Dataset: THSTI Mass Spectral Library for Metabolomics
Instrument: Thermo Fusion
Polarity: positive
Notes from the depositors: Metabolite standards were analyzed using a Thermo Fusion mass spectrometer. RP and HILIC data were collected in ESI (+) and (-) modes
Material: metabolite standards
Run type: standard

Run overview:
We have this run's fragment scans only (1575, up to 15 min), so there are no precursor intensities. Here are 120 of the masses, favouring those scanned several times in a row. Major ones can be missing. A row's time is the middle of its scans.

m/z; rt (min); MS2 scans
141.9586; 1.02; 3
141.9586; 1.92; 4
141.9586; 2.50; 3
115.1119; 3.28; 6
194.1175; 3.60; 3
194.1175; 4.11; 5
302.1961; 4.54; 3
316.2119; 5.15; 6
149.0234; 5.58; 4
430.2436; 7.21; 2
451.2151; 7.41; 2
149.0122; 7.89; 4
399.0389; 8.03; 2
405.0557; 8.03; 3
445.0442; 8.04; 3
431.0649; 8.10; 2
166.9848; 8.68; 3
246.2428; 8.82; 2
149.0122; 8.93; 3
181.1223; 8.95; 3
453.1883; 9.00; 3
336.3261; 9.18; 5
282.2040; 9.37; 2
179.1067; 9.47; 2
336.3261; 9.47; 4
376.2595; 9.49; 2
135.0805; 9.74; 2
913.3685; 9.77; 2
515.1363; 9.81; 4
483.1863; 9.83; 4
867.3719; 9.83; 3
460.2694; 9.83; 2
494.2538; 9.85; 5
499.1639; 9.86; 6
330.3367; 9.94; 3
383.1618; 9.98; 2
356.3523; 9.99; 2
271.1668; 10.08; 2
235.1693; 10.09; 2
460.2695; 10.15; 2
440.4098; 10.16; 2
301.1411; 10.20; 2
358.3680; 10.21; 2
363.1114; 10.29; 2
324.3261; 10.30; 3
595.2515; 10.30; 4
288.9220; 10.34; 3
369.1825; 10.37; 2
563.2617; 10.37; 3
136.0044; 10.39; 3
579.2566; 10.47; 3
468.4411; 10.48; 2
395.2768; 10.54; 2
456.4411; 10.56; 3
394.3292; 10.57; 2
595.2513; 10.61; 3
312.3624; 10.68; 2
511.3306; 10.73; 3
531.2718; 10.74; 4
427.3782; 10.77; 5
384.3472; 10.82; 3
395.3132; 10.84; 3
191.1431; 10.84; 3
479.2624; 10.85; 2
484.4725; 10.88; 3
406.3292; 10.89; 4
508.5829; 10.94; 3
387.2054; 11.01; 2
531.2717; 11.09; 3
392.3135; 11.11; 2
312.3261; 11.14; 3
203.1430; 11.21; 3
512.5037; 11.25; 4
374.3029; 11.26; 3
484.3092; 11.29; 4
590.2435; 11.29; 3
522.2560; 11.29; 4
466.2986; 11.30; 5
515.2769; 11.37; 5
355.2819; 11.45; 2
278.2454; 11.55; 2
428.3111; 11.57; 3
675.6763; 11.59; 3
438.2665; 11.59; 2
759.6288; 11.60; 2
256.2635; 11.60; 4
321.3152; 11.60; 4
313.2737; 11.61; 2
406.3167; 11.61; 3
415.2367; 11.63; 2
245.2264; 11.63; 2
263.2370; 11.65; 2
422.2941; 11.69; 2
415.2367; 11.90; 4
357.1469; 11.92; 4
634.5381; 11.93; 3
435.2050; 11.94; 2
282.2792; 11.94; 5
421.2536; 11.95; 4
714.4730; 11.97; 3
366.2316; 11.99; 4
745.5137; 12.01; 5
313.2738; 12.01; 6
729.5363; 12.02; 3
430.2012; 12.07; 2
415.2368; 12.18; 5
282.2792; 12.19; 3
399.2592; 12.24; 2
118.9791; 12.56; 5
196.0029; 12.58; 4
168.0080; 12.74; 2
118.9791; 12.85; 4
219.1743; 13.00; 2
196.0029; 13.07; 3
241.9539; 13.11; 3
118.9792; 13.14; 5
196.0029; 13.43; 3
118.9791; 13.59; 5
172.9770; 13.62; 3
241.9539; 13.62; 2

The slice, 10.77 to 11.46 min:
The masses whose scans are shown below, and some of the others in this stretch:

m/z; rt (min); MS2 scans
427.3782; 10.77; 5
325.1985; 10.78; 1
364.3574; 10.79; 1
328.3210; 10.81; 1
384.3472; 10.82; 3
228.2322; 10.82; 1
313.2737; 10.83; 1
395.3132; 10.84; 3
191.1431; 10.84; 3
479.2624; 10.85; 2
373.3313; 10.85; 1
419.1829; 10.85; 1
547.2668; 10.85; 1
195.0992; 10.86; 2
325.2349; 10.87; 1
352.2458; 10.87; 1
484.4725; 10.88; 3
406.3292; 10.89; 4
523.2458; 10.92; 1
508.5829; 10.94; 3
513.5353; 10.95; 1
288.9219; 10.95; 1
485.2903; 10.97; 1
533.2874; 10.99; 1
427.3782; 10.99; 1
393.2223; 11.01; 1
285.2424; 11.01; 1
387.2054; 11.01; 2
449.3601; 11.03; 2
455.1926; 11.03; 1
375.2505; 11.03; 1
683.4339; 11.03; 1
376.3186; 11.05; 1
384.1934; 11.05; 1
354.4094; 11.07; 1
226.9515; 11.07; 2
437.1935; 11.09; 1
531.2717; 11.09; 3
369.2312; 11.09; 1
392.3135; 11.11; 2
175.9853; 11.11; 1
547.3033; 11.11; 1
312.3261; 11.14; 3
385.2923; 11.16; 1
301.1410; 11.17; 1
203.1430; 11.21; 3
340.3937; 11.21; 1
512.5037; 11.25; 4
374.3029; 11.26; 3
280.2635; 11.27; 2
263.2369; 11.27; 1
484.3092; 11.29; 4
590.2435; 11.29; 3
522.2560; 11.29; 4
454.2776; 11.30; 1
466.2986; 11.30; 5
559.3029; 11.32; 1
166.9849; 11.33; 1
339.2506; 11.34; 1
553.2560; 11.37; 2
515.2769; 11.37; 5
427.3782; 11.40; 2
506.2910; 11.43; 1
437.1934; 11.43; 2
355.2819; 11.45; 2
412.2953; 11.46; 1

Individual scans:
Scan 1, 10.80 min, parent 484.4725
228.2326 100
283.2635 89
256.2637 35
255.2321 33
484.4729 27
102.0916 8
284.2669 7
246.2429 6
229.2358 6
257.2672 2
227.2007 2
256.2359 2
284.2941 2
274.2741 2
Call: Tentative composition C30H62NO3+. (p = 0.75)

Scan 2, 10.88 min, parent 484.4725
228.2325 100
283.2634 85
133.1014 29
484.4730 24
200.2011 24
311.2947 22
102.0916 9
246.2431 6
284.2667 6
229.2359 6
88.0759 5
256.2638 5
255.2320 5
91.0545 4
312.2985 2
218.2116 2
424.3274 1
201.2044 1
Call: Tentative composition C30H62NO3+. (p = 0.68)

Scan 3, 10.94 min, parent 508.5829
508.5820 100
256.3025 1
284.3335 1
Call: Tentative composition C35H74N+. This scan alone may not settle the call.

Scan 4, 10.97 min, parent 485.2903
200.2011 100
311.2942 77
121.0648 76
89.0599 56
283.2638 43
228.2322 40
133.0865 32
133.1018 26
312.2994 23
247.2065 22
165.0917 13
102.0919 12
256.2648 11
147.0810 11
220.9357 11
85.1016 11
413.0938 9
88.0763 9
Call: Tentative composition C29H41O6+. This ion alone may not settle the call. (p = 0.72)

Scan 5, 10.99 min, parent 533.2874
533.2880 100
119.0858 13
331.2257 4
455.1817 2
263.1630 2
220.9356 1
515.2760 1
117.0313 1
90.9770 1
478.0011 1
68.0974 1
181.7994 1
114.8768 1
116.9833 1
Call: Fragments with one fitting formula: 119.0858 C9H11+.

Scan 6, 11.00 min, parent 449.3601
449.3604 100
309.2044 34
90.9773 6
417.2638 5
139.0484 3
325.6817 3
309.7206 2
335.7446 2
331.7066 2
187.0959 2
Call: C26H50NaO4+; most likely C26H50O4 as [M+Na]+. No structure assigned. (p = 0.94).
Candidates for C26H50O4 [M+Na]+, with the chance of each: bis(8-methylnonyl) hexanedioate, CC(C)CCCCCCCOC(=O)CCCCC(=O)OCCCCCCCC(C)C: 10%; didecyl hexanedioate, CCCCCCCCCCOC(=O)CCCCC(=O)OCCCCCCCCCC: 5%; something else: 85%

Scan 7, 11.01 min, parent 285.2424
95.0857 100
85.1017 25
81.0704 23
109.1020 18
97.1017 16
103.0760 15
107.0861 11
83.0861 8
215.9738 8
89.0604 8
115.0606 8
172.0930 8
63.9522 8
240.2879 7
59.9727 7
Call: Ion formula C17H33O3+; adduct and structure open. (p = 1.00)

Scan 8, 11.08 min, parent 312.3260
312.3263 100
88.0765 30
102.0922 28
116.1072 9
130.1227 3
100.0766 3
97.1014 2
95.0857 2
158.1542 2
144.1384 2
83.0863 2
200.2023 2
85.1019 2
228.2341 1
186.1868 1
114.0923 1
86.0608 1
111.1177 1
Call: C20H42NO+; most likely C20H41NO as [M+H]+. No structure assigned. This scan alone may not settle the call. (p = 0.88).
Candidates for C20H41NO [M+H]+, with the chance of each: Icosanamide, CCCCCCCCCCCCCCCCCCCC(N)=O: 18%; N-octadecylacetamide, CCCCCCCCCCCCCCCCCCNC(C)=O: 3%; something else: 79%

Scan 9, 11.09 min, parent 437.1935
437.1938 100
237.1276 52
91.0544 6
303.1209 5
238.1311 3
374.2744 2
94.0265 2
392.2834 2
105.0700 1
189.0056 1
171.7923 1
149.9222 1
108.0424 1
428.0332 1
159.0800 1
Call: Fragments with one fitting formula: 91.0544 C7H7+.

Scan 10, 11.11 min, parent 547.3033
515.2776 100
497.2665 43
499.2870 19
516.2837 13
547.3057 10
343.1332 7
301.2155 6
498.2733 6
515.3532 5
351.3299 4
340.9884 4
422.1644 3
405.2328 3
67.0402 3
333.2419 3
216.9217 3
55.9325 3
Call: Neutral losses: CH4O to 515.2776. Tentative composition C32H44NaO6+. (p = 0.56)

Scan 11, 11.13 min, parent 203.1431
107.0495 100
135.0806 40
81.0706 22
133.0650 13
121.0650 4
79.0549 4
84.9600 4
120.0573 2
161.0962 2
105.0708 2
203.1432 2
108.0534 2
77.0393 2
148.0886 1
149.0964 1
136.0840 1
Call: Ion formula C14H19O+; adduct and structure open. (p = 1.00)

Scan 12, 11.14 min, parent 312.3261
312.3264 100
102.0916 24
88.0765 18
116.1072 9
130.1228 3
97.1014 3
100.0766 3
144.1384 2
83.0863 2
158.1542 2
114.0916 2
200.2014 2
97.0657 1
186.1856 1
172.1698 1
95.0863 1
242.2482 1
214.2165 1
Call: C20H42NO+; most likely C20H41NO as [M+H]+. No structure assigned. (p = 0.96) Likely class: Fatty Acyls.

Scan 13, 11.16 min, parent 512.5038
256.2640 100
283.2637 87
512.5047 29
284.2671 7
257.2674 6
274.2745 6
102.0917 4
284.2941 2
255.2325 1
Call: Ion formula C32H66NO3+; adduct and structure open. (p = 0.94) Likely class: Fatty Acyls.

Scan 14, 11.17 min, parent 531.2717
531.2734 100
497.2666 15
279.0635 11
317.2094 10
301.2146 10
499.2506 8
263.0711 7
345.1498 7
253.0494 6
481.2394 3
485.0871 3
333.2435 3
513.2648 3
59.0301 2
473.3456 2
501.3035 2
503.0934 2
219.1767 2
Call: Ranked ion formulas (unconfirmed): C31H40NaO6+, score 0.34.

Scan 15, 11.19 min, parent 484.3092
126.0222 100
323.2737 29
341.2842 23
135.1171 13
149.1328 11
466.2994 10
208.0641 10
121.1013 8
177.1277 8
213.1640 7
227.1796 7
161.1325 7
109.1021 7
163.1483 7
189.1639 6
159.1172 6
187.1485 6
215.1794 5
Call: [M+H]+ of Taurolithocholic acid (C26H45NO5S); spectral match. CC(CCC(=O)NCCS(=O)(=O)O)C1CCC2C3CCC4CC(O)CCC4(C)C3CCC12C Regioisomers cannot be ruled out by MS2. Belongs to Lipids and lipid-like molecules / Steroids and steroid derivatives.

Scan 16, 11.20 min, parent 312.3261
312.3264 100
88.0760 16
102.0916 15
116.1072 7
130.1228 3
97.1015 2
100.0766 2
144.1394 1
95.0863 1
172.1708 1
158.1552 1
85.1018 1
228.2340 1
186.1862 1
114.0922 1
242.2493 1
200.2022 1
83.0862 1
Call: C20H42NO+; most likely C20H41NO as [M+H]+. No structure assigned. (p = 0.95).
Candidates for C20H41NO [M+H]+, with the chance of each: Icosanamide, CCCCCCCCCCCCCCCCCCCC(N)=O: 22%; N-octadecylacetamide, CCCCCCCCCCCCCCCCCCNC(C)=O: 4%; something else: 74%

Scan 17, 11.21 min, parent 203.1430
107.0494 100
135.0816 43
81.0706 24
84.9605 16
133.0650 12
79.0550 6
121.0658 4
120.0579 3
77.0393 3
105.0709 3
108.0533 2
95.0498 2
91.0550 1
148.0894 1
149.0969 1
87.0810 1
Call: Ion formula C14H19O+; adduct and structure open. (p = 1.00)

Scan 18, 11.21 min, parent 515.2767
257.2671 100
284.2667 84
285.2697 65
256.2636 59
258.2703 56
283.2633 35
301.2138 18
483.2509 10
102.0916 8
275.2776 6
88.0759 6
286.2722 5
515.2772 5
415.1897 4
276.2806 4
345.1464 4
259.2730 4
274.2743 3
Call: Neutral losses: CH4O to 483.2509. Fragments with one fitting formula: 102.0916 C5H12NO+, 88.0759 C4H10NO+.

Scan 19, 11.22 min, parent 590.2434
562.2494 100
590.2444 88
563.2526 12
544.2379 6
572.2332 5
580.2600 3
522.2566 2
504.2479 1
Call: Neutral losses: CO to 562.2494. Ranked ion formulas (unconfirmed): C24H41NNaO14+, score 0.16.

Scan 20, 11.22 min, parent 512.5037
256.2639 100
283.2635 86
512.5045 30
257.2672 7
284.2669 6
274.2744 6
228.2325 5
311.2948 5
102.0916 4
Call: Ion formula C32H66NO3+; adduct and structure open. (p = 0.94) Likely class: Fatty Acyls.

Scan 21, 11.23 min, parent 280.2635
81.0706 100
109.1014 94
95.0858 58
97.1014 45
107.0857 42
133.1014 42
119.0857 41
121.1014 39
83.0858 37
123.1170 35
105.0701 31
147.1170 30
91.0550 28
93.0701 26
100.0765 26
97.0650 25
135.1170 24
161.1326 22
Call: A weak lead: FA 18:2 amide, C18H33NO, [M+H]+. (p = 0.64)

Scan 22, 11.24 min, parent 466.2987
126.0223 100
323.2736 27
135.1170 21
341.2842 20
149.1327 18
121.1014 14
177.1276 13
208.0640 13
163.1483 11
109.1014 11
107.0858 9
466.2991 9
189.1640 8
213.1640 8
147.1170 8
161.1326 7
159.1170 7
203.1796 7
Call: Appears at about the same time as scan 15, and together they fit one molecule, C26H45NO5S, as [M+H]+ there and [M+H-H2O]+ here. [M+H-H2O]+ of Taurolithocholic acid (C26H45NO5S); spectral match. CC(CCC(=O)NCCS(=O)(=O)O)C1CCC2C3CCC4CC(O)CCC4(C)C3CCC12C

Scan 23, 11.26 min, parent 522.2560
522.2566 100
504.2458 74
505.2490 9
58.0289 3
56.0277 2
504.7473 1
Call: Neutral losses: H2O to 504.2458. Ranked ion formulas (unconfirmed): C34H37NO2P+, score 0.78; C23H40NO12+, score 0.21. Top candidate: [M+H]+ of C34H36NO2P.

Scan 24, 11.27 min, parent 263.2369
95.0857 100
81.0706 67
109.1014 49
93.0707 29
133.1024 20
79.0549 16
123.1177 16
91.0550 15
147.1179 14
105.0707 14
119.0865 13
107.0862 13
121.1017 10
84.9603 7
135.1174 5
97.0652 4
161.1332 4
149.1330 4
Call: Elutes with scan 21, and the two masses fit one molecule, C18H33NO, as [M+H]+ there and [M+H-NH3]+ here. So this ion is probably C18H31O+.

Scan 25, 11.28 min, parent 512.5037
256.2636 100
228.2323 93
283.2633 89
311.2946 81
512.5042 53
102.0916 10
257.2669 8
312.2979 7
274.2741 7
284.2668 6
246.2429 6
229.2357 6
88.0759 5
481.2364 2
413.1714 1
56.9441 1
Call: Ion formula C32H66NO3+; adduct and structure open. (p = 0.94)

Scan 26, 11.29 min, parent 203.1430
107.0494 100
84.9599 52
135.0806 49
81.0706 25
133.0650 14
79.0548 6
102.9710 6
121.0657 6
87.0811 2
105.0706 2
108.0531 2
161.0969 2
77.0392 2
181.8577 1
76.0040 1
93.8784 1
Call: Ion formula C14H19O+; adduct and structure open. (p = 1.00)

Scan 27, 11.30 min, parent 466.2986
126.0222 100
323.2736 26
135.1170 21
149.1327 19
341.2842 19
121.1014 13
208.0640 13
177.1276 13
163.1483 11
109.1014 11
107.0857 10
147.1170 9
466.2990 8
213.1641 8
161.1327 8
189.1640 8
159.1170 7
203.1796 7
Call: Comes out with scan 15, and together they fit one molecule, C26H45NO5S, as [M+H]+ there and [M+H-H2O]+ here. Neutral formula C26H45NO5S ([M+H-H2O]+); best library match Taurolithocholic acid, SMILES CC(CCC(=O)NCCS(=O)(=O)O)C1CCC2C3CCC4CC(O)CCC4(C)C3CCC12C. No standard was run, so an isomer is possible.

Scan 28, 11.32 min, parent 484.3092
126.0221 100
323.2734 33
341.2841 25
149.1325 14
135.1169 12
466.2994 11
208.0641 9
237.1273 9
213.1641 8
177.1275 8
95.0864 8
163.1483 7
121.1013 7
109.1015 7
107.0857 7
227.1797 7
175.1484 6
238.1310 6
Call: Neutral formula C26H45NO5S ([M+H]+); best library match Taurolithocholic acid, SMILES CC(CCC(=O)NCCS(=O)(=O)O)C1CCC2C3CCC4CC(O)CCC4(C)C3CCC12C.

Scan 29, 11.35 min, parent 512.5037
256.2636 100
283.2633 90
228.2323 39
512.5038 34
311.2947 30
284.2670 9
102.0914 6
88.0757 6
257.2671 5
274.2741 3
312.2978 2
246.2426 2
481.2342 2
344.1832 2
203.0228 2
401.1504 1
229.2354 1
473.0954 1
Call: Ion formula C32H66NO3+; adduct and structure open. (p = 0.99)

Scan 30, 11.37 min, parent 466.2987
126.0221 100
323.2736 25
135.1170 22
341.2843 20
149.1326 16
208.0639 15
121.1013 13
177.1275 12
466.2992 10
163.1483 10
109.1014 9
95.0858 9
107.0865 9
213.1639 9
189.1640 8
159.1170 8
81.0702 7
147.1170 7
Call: Elutes with scan 15, and the two masses fit one molecule, C26H45NO5S, as [M+H]+ there and [M+H-H2O]+ here. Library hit: Taurolithocholic acid; C26H45NO5S; [M+H-H2O]+; CC(CCC(=O)NCCS(=O)(=O)O)C1CCC2C3CCC4CC(O)CCC4(C)C3CCC12C. Regioisomers cannot be ruled out by MS2. (Lipids and lipid-like molecules > Steroids and steroid derivatives)

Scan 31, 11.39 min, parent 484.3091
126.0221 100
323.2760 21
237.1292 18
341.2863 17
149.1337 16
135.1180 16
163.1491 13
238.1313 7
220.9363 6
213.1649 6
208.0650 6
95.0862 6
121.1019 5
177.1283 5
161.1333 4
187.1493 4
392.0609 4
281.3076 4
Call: [M+H]+ of C26H45NO5S: Taurolithocholic acid, CC(CCC(=O)NCCS(=O)(=O)O)C1CCC2C3CCC4CC(O)CCC4(C)C3CCC12C, or an isomer much like it. (p = 0.97). Likely class: Steroids and steroid derivatives.
Candidates for C26H45NO5S [M+H]+, with the chance of each: Taurolithocholic acid, CC(CCC(=O)NCCS(=O)(=O)O)C1CCC2C3CCC4CC(O)CCC4(C)C3CCC12C: 18%; something else: 82%

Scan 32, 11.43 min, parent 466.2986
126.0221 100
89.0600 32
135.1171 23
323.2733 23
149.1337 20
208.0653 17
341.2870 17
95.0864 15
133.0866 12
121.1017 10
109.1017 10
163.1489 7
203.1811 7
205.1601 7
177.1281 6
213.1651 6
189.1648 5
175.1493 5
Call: This mass peaks at the same time as that of scan 15, and together they fit one molecule, C26H45NO5S, as [M+H]+ there and [M+H-H2O]+ here. [M+H-H2O]+ of C26H45NO5S: Taurolithocholic acid, CC(CCC(=O)NCCS(=O)(=O)O)C1CCC2C3CCC4CC(O)CCC4(C)C3CCC12C, or an isomer much like it. (p = 0.96). Likely class: Steroids and steroid derivatives.
Candidates for C26H45NO5S [M+H-H2O]+, with the chance of each: Taurolithocholic acid, CC(CCC(=O)NCCS(=O)(=O)O)C1CCC2C3CCC4CC(O)CCC4(C)C3CCC12C: 47%; CC(CCC(=O)NCCS(=O)(=O)O)C1CCC2C3CCC4CC(O)CCC4(C)C3CC(C)C12: 3%; something else: 50%

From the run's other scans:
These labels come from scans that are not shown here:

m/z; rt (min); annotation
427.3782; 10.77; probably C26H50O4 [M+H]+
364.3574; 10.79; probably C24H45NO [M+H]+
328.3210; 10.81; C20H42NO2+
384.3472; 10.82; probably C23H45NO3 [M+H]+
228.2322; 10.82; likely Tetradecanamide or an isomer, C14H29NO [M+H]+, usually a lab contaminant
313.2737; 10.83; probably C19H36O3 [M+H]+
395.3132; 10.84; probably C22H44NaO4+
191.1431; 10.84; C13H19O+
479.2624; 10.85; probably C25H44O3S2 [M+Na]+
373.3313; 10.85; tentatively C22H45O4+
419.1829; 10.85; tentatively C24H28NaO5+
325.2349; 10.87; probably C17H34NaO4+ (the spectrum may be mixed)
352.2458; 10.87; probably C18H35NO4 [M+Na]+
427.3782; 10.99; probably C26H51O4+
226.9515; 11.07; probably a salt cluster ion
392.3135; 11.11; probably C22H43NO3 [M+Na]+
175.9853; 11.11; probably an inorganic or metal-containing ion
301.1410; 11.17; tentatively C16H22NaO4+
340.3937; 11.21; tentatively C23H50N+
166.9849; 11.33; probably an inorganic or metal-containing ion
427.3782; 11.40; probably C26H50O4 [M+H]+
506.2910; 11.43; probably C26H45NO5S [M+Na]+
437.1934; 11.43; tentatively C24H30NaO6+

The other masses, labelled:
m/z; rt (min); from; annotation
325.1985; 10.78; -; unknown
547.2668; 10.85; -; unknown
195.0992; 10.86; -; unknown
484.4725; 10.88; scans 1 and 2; tentatively C30H62NO3+
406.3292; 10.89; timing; probably [M+Na]+ of the molecule that gives 384.3472 (C23H45NO3)
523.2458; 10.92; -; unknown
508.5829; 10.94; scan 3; tentatively C35H74N+
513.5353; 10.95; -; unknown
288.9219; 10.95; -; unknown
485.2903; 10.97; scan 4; tentatively C29H41O6+
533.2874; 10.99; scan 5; unknown
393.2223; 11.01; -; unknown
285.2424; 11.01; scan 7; C17H33O3+
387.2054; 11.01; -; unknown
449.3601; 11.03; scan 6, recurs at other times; probably C26H50O4 [M+Na]+ (perhaps background, or a peak's tail)
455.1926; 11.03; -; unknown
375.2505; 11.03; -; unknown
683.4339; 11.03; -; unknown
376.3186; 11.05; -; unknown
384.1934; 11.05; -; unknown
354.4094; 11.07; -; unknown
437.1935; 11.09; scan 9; unknown
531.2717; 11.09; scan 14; unknown
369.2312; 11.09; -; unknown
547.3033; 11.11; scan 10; tentatively C32H44NaO6+
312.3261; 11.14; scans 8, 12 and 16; probably C20H41NO [M+H]+
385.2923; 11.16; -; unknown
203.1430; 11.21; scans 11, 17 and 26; C14H19O+
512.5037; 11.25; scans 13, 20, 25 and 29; C32H66NO3+
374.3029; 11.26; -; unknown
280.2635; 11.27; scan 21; tentatively FA 18:2 amide, C18H33NO [M+H]+
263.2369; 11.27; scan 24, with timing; probably [M+H-NH3]+ of the molecule that gives 280.2635 (tentatively FA 18:2 amide)
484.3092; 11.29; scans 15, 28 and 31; putatively Taurolithocholic acid, C26H45NO5S [M+H]+
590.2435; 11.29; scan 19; unknown
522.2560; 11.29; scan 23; unknown
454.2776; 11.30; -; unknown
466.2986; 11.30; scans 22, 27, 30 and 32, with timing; probably [M+H-H2O]+ of the molecule that gives 484.3092 (putatively Taurolithocholic acid)
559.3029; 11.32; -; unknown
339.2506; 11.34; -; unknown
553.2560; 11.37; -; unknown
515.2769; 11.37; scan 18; unknown
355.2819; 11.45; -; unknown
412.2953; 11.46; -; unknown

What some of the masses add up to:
- At 10.82 min, 2 masses probably come from one molecule, C23H45NO3: 384.3472 [M+H]+ and 406.3292 [M+Na]+.
- At 11.27 min, 2 masses probably come from one molecule, tentatively FA 18:2 amide (C18H33NO): 280.2635 [M+H]+ and 263.2369 [M+H-NH3]+.
- At 11.29 min, 2 masses probably come from one molecule, putatively Taurolithocholic acid (C26H45NO5S): 484.3092 [M+H]+ and 466.2986 [M+H-H2O]+.